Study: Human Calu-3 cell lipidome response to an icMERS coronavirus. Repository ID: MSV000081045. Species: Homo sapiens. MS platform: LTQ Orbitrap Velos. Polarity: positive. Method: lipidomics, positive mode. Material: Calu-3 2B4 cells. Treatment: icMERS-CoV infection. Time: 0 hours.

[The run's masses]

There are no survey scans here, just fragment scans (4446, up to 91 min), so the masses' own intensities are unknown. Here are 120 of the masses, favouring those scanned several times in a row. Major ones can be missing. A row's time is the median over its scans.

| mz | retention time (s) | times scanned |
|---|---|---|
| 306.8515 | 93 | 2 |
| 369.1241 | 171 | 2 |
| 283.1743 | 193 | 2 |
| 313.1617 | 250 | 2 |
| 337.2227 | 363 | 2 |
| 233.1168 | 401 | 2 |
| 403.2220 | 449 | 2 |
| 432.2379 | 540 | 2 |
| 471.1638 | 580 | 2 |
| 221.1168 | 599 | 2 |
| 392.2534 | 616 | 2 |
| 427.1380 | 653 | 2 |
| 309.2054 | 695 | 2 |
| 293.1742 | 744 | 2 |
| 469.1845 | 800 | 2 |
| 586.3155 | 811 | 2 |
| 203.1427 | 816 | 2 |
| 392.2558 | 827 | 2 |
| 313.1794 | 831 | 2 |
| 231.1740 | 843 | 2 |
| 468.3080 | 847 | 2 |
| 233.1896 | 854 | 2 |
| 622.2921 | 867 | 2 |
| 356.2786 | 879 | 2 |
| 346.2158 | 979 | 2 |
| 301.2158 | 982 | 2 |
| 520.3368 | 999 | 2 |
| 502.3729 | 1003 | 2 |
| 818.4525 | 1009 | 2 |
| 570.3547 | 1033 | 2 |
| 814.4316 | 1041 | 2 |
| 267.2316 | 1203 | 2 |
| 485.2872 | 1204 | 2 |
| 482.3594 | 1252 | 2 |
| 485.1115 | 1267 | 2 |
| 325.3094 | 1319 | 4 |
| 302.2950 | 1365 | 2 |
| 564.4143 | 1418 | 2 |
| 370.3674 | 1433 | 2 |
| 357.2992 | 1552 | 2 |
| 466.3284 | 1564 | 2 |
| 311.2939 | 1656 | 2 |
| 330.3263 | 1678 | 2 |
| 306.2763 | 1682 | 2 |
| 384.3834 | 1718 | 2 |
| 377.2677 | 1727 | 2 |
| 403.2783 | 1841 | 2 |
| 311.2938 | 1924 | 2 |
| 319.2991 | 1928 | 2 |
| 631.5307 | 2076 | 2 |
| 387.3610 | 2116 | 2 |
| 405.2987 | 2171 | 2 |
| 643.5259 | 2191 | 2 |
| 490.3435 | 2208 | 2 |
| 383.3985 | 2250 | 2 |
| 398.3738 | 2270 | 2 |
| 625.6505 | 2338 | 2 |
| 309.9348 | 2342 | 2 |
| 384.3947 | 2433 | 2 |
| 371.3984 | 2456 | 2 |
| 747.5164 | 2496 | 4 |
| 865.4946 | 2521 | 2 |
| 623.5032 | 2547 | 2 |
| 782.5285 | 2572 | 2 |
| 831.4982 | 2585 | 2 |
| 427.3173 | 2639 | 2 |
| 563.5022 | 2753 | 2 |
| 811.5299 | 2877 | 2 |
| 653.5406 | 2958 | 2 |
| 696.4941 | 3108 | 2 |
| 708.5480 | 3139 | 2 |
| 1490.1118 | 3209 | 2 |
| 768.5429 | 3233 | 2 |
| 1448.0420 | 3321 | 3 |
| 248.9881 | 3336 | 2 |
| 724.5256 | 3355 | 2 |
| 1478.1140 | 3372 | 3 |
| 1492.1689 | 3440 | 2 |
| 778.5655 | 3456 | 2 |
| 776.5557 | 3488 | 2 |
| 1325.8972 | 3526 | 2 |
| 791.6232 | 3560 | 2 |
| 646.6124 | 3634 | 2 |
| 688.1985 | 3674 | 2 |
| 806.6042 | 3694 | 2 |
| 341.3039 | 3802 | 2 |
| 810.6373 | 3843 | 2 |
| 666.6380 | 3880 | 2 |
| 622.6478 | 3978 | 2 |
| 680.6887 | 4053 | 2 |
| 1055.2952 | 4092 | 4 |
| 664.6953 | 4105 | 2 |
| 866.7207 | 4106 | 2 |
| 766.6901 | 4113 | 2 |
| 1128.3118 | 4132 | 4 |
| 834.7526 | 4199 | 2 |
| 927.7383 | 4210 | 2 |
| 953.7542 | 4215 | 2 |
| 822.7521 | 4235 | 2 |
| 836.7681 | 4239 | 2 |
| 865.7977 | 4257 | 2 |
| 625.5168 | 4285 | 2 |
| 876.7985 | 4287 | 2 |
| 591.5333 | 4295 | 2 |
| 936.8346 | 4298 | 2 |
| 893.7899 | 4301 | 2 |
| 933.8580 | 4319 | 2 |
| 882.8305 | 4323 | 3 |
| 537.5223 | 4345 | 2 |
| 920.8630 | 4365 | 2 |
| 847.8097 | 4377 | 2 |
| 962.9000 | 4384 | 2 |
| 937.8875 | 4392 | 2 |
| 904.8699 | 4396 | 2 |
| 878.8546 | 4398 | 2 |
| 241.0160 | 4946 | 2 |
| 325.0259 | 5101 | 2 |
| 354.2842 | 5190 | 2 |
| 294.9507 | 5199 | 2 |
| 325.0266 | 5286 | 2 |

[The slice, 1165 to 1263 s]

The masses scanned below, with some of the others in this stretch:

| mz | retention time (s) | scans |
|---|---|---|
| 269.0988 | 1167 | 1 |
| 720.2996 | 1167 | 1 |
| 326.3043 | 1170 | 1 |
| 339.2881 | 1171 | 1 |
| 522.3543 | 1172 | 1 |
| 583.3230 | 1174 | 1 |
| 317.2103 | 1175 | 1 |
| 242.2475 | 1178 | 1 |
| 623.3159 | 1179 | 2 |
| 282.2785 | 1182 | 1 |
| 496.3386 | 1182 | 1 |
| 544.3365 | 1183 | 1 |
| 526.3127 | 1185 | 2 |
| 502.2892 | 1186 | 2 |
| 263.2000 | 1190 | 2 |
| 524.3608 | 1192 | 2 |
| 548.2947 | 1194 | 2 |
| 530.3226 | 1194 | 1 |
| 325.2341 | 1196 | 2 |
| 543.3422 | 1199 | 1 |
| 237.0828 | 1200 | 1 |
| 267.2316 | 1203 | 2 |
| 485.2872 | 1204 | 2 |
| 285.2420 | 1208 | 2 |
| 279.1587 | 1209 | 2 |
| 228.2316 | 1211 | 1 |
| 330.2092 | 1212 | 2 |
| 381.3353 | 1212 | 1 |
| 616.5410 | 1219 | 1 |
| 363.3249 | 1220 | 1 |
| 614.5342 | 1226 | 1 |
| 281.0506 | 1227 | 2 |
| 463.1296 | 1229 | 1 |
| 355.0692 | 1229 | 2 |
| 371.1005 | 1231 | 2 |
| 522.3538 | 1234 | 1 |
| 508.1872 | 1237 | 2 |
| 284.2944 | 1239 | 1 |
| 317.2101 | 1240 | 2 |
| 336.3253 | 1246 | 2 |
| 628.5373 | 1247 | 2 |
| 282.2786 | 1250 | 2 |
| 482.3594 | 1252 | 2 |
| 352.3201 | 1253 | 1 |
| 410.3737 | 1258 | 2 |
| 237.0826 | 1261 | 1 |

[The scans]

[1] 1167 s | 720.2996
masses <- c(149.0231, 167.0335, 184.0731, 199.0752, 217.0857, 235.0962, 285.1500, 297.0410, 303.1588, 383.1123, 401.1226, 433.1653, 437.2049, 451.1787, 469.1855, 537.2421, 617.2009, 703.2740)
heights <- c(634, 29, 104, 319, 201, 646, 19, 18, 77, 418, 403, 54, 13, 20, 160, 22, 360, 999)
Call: Tentative composition C39H46NO12+. Estimated probability 0.69.
Annotated peaks:
- 703.2740 C39H43O12+ (loss of NH3)
- 617.2009 C34H33O11+ (loss of C5H13NO)
- 469.1855 C26H29O8+
- 433.1653 C26H25O6+
- 401.1226 C21H21O8+
- 383.1123 C21H19O7+
- 303.1588 C18H23O4+
- 235.0962 C13H15O4+
- 217.0857 C13H13O3+
- 199.0752 C13H11O2+
- 149.0231 C8H5O3+

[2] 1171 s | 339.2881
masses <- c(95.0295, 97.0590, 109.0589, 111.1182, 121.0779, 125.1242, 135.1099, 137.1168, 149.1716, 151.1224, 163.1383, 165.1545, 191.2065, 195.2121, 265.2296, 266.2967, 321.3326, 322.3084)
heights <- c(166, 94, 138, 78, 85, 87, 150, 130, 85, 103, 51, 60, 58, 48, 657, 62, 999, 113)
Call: Composition C21H39O3+; not identified further. A better scan would help confirm this.

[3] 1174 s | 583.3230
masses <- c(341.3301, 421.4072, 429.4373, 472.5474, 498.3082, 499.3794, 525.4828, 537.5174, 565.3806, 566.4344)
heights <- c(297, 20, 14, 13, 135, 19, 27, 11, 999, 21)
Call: Tentative composition C32H48NaO8+. A better scan would help confirm this. Much of the strong signal is not assigned to this ion.

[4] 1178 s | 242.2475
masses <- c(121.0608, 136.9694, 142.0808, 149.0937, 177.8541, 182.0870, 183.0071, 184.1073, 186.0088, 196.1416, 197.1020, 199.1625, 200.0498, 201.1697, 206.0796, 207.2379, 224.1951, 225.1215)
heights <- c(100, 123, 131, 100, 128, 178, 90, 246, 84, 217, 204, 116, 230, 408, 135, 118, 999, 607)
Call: Tentative composition C15H32NO+. A better scan would help confirm this.

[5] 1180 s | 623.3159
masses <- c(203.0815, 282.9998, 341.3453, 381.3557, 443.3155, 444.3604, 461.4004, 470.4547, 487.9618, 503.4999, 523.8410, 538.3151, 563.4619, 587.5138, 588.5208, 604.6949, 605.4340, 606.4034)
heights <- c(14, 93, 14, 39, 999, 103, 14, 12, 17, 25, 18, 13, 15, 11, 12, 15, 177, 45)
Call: Composition C27H53NaO12P+; not identified further. A better scan would help confirm this.

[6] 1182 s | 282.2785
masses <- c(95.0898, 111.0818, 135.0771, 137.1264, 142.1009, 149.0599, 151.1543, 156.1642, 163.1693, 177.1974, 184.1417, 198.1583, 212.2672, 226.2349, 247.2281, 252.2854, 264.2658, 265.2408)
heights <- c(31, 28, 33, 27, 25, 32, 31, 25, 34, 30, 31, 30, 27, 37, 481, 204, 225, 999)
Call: Tentative composition C18H36NO+. A better scan would help confirm this.

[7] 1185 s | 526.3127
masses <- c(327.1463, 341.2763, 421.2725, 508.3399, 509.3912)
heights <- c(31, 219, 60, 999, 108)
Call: Tentative composition C24H49NO9P+. A better scan would help confirm this. Much of the strong signal is not assigned to this ion.

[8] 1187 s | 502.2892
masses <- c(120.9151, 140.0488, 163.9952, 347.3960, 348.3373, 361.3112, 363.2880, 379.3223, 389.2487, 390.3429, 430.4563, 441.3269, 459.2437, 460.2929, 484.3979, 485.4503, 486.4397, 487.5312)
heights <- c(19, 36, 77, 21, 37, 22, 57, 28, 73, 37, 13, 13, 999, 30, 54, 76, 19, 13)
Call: Tentative composition C23H46NNaO7P+.

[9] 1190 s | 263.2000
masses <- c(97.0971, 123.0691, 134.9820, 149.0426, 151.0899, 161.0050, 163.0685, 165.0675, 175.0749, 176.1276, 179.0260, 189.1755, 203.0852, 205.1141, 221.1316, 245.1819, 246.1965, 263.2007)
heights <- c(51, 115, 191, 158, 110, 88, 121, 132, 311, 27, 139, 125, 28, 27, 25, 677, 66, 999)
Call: Composition C17H27O2+; not identified further. A better scan would help confirm this. Much of the strong signal is not assigned to this ion.

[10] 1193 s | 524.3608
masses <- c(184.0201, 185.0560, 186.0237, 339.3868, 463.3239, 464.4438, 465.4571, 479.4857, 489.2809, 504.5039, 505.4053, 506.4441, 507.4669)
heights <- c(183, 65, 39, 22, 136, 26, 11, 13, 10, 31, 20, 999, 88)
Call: Tentative composition C26H53NO7P+. The selected precursor is its M+2 isotope peak.

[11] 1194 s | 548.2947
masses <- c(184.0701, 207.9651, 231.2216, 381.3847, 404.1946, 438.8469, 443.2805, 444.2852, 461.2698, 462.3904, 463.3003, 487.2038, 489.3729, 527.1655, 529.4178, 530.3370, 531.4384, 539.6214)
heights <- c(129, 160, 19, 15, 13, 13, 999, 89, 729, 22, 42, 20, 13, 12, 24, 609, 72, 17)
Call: Tentatively the lipid LPS 18:0 (C24H48NO9P, [M+Na]+).

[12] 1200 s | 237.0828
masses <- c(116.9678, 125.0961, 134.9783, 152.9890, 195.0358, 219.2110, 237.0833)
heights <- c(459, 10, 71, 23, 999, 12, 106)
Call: Reads as inorganic or metal-containing ion. Estimated probability 0.93.

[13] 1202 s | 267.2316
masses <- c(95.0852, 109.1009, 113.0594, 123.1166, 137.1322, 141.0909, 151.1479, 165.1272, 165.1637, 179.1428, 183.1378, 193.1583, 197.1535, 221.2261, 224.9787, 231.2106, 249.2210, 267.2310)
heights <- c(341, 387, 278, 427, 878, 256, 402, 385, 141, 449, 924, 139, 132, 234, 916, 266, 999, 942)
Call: Likely formula C17H30O2 ([M+H]+, ion C17H31O2+). Estimated probability 0.75.
Possible structures for C17H30O2 [M+H]+ (probability):
- 4-dodecyl-2-methyl-2H-furan-5-one, CCCCCCCCCCCCC1=CC(C)OC1=O 0.22
- Capensifuranone, CCCC(C)CC(C)CC(C)C1OC(=O)C(C)=C1C 0.07
- 2-heptyl-4-hexyl-2H-furan-5-one, CCCCCCCC1C=C(CCCCCC)C(=O)O1 0.06
- none of these 0.65
Annotated peaks:
- 267.2310 C17H31O2+ (precursor)
- 249.2210 C17H29O+ (loss of H2O)
- 231.2106 C17H27+ (loss of 2 H2O)
- 221.2261 C16H29+ (loss of CH2O2)
- 197.1535 C12H21O2+ (loss of C5H10)
- 193.1583 C13H21O+ (loss of C4H10O)
- 183.1378 C11H19O2+ (loss of C6H12)
- 179.1428 C12H19O+ (loss of C5H12O)
- 165.1637 C12H21+ (loss of C5H10O2)
- 165.1272 C11H17O+ (loss of C6H14O)
- 151.1479 C11H19+ (loss of C6H12O2)
- 141.0909 C8H13O2+ (loss of C9H18)
- 137.1322 C10H17+ (loss of C7H14O2)
- 123.1166 C9H15+ (loss of C8H16O2)
- 113.0594 C6H9O2+ (loss of C11H22)
- 109.1009 C8H13+ (loss of C9H18O2)
- 95.0852 C7H11+ (loss of C10H20O2)

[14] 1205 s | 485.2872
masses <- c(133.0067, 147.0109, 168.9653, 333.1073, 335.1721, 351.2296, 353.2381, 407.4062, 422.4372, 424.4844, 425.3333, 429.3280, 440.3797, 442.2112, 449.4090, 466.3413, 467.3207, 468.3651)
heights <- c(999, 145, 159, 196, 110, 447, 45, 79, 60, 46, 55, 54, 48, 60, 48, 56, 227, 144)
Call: Composition C29H41O6+; not identified further. A better scan would help confirm this. Much of the strong signal is not assigned to this ion.

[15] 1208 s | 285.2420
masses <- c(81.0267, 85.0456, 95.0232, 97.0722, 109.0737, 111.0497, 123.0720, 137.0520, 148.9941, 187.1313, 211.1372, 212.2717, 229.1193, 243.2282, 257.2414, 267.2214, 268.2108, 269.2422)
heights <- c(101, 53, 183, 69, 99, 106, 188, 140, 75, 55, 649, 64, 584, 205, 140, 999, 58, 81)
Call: Composition C17H33O3+; not identified further. A better scan would help confirm this. Much of the strong signal is not assigned to this ion.

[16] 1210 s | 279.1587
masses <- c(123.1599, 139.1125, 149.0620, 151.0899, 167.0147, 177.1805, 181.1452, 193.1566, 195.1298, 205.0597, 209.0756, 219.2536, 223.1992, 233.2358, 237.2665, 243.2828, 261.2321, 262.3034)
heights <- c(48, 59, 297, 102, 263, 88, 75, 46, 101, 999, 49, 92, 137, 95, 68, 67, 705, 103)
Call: Composition C16H23O4+; not identified further. A better scan would help confirm this. Much of the strong signal is not assigned to this ion.

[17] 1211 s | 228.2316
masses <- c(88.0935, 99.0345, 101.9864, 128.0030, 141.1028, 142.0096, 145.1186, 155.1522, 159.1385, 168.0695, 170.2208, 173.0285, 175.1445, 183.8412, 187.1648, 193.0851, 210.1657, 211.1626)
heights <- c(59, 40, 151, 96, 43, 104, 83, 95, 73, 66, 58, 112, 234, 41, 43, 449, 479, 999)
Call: Tentative composition C14H30NO+.

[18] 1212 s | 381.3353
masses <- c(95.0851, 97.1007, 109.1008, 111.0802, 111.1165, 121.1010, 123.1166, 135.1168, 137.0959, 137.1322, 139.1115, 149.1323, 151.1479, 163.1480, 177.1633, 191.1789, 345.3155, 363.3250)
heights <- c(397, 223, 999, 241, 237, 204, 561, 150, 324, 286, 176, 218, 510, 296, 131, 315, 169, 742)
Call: Likely formula C24H44O3 ([M+H]+, ion C24H45O3+). Estimated probability 0.81.
Annotated peaks:
- 363.3250 C24H43O2+ (loss of H2O)
- 345.3155 C24H41O+ (loss of 2 H2O)
- 191.1789 C14H23+ (loss of C10H22O3)
- 177.1633 C13H21+
- 163.1480 C12H19+
- 151.1479 C11H19+
- 149.1323 C11H17+
- 139.1115 C9H15O+
- 137.1322 C10H17+
- 137.0959 C9H13O+
- 135.1168 C10H15+
- 123.1166 C9H15+
- 121.1010 C9H13+
- 111.1165 C8H15+
- 111.0802 C7H11O+
- 109.1008 C8H13+
- 97.1007 C7H13+
- 95.0851 C7H11+

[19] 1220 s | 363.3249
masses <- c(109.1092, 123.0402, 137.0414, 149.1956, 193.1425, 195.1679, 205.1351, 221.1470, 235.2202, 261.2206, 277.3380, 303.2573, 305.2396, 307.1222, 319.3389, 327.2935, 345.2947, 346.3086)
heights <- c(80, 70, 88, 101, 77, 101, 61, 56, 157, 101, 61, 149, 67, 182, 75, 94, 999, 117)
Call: Tentative composition C24H43O2+. A better scan would help confirm this. Much of the strong signal is not assigned to this ion.

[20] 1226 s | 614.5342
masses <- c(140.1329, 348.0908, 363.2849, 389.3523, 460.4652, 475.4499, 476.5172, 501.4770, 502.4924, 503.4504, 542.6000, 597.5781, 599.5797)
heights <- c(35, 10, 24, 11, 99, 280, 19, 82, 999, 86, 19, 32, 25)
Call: Reads as inorganic or metal-containing ion. A better scan would help confirm this. Estimated probability 0.78.

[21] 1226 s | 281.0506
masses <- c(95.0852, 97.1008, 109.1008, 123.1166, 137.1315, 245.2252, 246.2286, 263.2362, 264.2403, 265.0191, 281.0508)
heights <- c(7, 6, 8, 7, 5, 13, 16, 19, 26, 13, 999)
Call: No confident formula. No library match.

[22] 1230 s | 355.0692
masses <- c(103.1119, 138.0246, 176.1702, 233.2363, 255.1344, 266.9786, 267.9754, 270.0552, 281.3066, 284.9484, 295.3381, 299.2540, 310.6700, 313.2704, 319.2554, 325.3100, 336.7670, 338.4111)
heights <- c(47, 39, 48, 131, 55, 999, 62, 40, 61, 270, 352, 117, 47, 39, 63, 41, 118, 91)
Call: Reads as siloxane background ion. A better scan would help confirm this. Estimated probability 0.93.

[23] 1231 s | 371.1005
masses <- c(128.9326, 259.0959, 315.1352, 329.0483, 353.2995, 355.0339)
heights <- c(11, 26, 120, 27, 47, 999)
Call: Reads as siloxane background ion. A better scan would help confirm this. Estimated probability 0.93.

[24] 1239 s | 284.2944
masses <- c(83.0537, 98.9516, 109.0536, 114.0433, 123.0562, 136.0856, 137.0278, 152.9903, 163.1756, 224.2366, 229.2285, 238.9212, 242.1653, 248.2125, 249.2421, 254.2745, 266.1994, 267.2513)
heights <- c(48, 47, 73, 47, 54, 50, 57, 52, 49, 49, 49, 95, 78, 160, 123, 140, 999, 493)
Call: Tentative composition C18H38NO+.

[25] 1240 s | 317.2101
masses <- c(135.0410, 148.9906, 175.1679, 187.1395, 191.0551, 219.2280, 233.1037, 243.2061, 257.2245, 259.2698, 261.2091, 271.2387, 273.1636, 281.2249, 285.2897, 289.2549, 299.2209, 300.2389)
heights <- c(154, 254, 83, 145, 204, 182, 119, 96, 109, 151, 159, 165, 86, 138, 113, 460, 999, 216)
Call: Composition C20H29O3+; not identified further. A better scan would help confirm this.

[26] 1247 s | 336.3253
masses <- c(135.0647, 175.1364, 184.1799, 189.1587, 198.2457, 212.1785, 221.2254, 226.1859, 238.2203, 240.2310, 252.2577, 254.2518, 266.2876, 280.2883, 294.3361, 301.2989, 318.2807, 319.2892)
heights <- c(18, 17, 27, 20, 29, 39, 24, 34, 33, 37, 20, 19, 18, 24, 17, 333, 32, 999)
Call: Composition C22H42NO+; not identified further. A better scan would help confirm this.

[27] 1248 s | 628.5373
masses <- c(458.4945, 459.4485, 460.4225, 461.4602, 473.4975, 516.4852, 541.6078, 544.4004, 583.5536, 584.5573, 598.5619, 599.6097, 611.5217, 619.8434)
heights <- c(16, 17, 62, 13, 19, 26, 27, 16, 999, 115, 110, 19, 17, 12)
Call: Reads as inorganic or metal-containing ion. Estimated probability 0.65.

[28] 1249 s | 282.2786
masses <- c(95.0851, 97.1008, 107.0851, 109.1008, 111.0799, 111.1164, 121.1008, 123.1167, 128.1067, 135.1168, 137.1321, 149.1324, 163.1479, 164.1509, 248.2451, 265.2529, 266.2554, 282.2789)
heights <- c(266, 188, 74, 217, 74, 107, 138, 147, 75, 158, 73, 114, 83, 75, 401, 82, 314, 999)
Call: Composition C18H36NO+; not identified further. Estimated probability 0.91.
Annotated peaks:
- 282.2789 C18H36NO+ (precursor)
- 265.2529 C18H33O+ (loss of NH3)
- 149.1324 C11H17+
- 137.1321 C10H17+ (loss of C8H19NO)
- 135.1168 C10H15+
- 128.1067 C7H14NO+ (loss of C11H22)
- 123.1167 C9H15+ (loss of C9H21NO)
- 121.1008 C9H13+
- 111.1164 C8H15+ (loss of C10H21NO)
- 111.0799 C7H11O+ (loss of C11H25N)
- 109.1008 C8H13+ (loss of C10H23NO)
- 107.0851 C8H11+
- 97.1008 C7H13+ (loss of C11H23NO)
- 95.0851 C7H11+ (loss of C11H25NO)

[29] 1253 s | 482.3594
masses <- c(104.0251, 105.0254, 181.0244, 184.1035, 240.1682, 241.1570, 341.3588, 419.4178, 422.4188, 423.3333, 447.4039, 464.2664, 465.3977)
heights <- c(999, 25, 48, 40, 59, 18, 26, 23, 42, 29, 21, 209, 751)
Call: Probably LPC O-16:0, C24H52NO6P, as [M+H]+. A better scan would help confirm this. Estimated probability 0.83.

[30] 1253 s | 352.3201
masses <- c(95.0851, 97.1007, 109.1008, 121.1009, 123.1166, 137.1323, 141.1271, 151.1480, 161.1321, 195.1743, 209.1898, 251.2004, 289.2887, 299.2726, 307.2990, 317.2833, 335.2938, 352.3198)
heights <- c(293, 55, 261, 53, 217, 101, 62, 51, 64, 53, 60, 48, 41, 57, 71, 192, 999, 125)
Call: Composition C22H42NO2+; not identified further. Estimated probability 0.99.
Annotated peaks:
- 352.3198 C22H42NO2+ (precursor)
- 335.2938 C22H39O2+ (loss of NH3)
- 317.2833 C22H37O+ (loss of H2O + NH3)
- 307.2990 C21H39O+ (loss of CH3NO)
- 299.2726 C22H35+ (loss of 2 H2O + NH3)
- 289.2887 C21H37+ (loss of CH5NO2)
- 251.2004 C16H27O2+ (loss of C6H15N)
- 209.1898 C14H25O+ (loss of C8H17NO)
- 195.1743 C13H23O+ (loss of C9H19NO)
- 161.1321 C12H17+
- 151.1480 C11H19+
- 141.1271 C9H17O+
- 137.1323 C10H17+
- 123.1166 C9H15+
- 121.1009 C9H13+
- 109.1008 C8H13+
- 97.1007 C7H13+
- 95.0851 C7H11+

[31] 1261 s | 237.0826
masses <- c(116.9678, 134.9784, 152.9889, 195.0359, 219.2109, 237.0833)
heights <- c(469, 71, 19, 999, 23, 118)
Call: Reads as inorganic or metal-containing ion. Estimated probability 0.93.

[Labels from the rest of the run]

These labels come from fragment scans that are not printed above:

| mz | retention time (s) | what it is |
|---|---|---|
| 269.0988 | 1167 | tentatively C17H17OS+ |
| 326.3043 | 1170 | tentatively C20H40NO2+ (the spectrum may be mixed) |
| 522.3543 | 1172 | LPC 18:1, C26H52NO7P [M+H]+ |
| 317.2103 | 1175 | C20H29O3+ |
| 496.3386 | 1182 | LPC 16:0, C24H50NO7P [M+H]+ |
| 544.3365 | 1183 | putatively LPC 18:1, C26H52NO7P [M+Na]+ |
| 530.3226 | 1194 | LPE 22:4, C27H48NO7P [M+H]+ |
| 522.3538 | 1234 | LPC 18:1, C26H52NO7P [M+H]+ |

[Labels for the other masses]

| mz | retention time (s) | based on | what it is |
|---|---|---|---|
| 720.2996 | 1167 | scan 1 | tentatively C39H46NO12+ |
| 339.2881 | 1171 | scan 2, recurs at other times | probably C21H39O3+ (perhaps background, or a peak's tail) |
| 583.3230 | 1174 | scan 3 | tentatively C32H48NaO8+ (the spectrum may be mixed) |
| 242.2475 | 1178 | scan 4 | tentatively C15H32NO+ |
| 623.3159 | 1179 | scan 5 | probably C27H53NaO12P+ |
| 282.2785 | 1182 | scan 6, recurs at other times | tentatively C18H36NO+ (perhaps background, or a peak's tail) |
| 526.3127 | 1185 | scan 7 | tentatively C24H49NO9P+ (the spectrum may be mixed) |
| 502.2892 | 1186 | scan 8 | tentatively C23H46NNaO7P+ |
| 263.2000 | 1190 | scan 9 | probably C17H27O2+ (the spectrum may be mixed) |
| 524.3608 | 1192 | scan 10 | perhaps an isotope peak of C26H53NO7P+ |
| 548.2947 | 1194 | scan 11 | tentatively LPS 18:0, C24H48NO9P [M+Na]+ |
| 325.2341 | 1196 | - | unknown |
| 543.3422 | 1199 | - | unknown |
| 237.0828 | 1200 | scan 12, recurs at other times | probably an inorganic or metal-containing ion (perhaps background, or a peak's tail) |
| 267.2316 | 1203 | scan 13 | probably C17H30O2 [M+H]+ |
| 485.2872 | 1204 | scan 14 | probably C29H41O6+ (the spectrum may be mixed) |
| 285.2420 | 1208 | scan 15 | probably C17H33O3+ (the spectrum may be mixed) |
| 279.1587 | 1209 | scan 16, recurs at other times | probably C16H23O4+ (the spectrum may be mixed) (perhaps background, or a peak's tail) |
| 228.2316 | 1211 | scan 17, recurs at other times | tentatively C14H30NO+ (perhaps background, or a peak's tail) |
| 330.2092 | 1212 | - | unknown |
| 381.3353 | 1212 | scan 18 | probably C24H44O3 [M+H]+ |
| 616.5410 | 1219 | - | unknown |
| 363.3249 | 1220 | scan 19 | tentatively C24H43O2+ (the spectrum may be mixed) |
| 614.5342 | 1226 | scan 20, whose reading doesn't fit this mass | unknown |
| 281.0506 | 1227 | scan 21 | unknown |
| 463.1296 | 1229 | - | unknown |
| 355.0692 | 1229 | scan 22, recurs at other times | probably a siloxane background ion (perhaps background, or a peak's tail) |
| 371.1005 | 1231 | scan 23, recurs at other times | probably a siloxane background ion (perhaps background, or a peak's tail) |
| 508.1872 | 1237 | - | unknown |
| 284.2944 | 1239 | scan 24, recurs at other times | tentatively C18H38NO+ (perhaps background, or a peak's tail) |
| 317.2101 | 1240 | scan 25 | probably C20H29O3+ |
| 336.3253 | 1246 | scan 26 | probably C22H42NO+ |
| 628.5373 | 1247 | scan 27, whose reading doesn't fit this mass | unknown |
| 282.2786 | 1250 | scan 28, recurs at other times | C18H36NO+ (perhaps background, or a peak's tail) |
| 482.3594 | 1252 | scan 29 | likely LPC O-16:0, C24H52NO6P [M+H]+ |
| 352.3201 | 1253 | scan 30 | C22H42NO2+ |
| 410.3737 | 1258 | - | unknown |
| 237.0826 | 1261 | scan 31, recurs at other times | probably an inorganic or metal-containing ion (perhaps background, or a peak's tail) |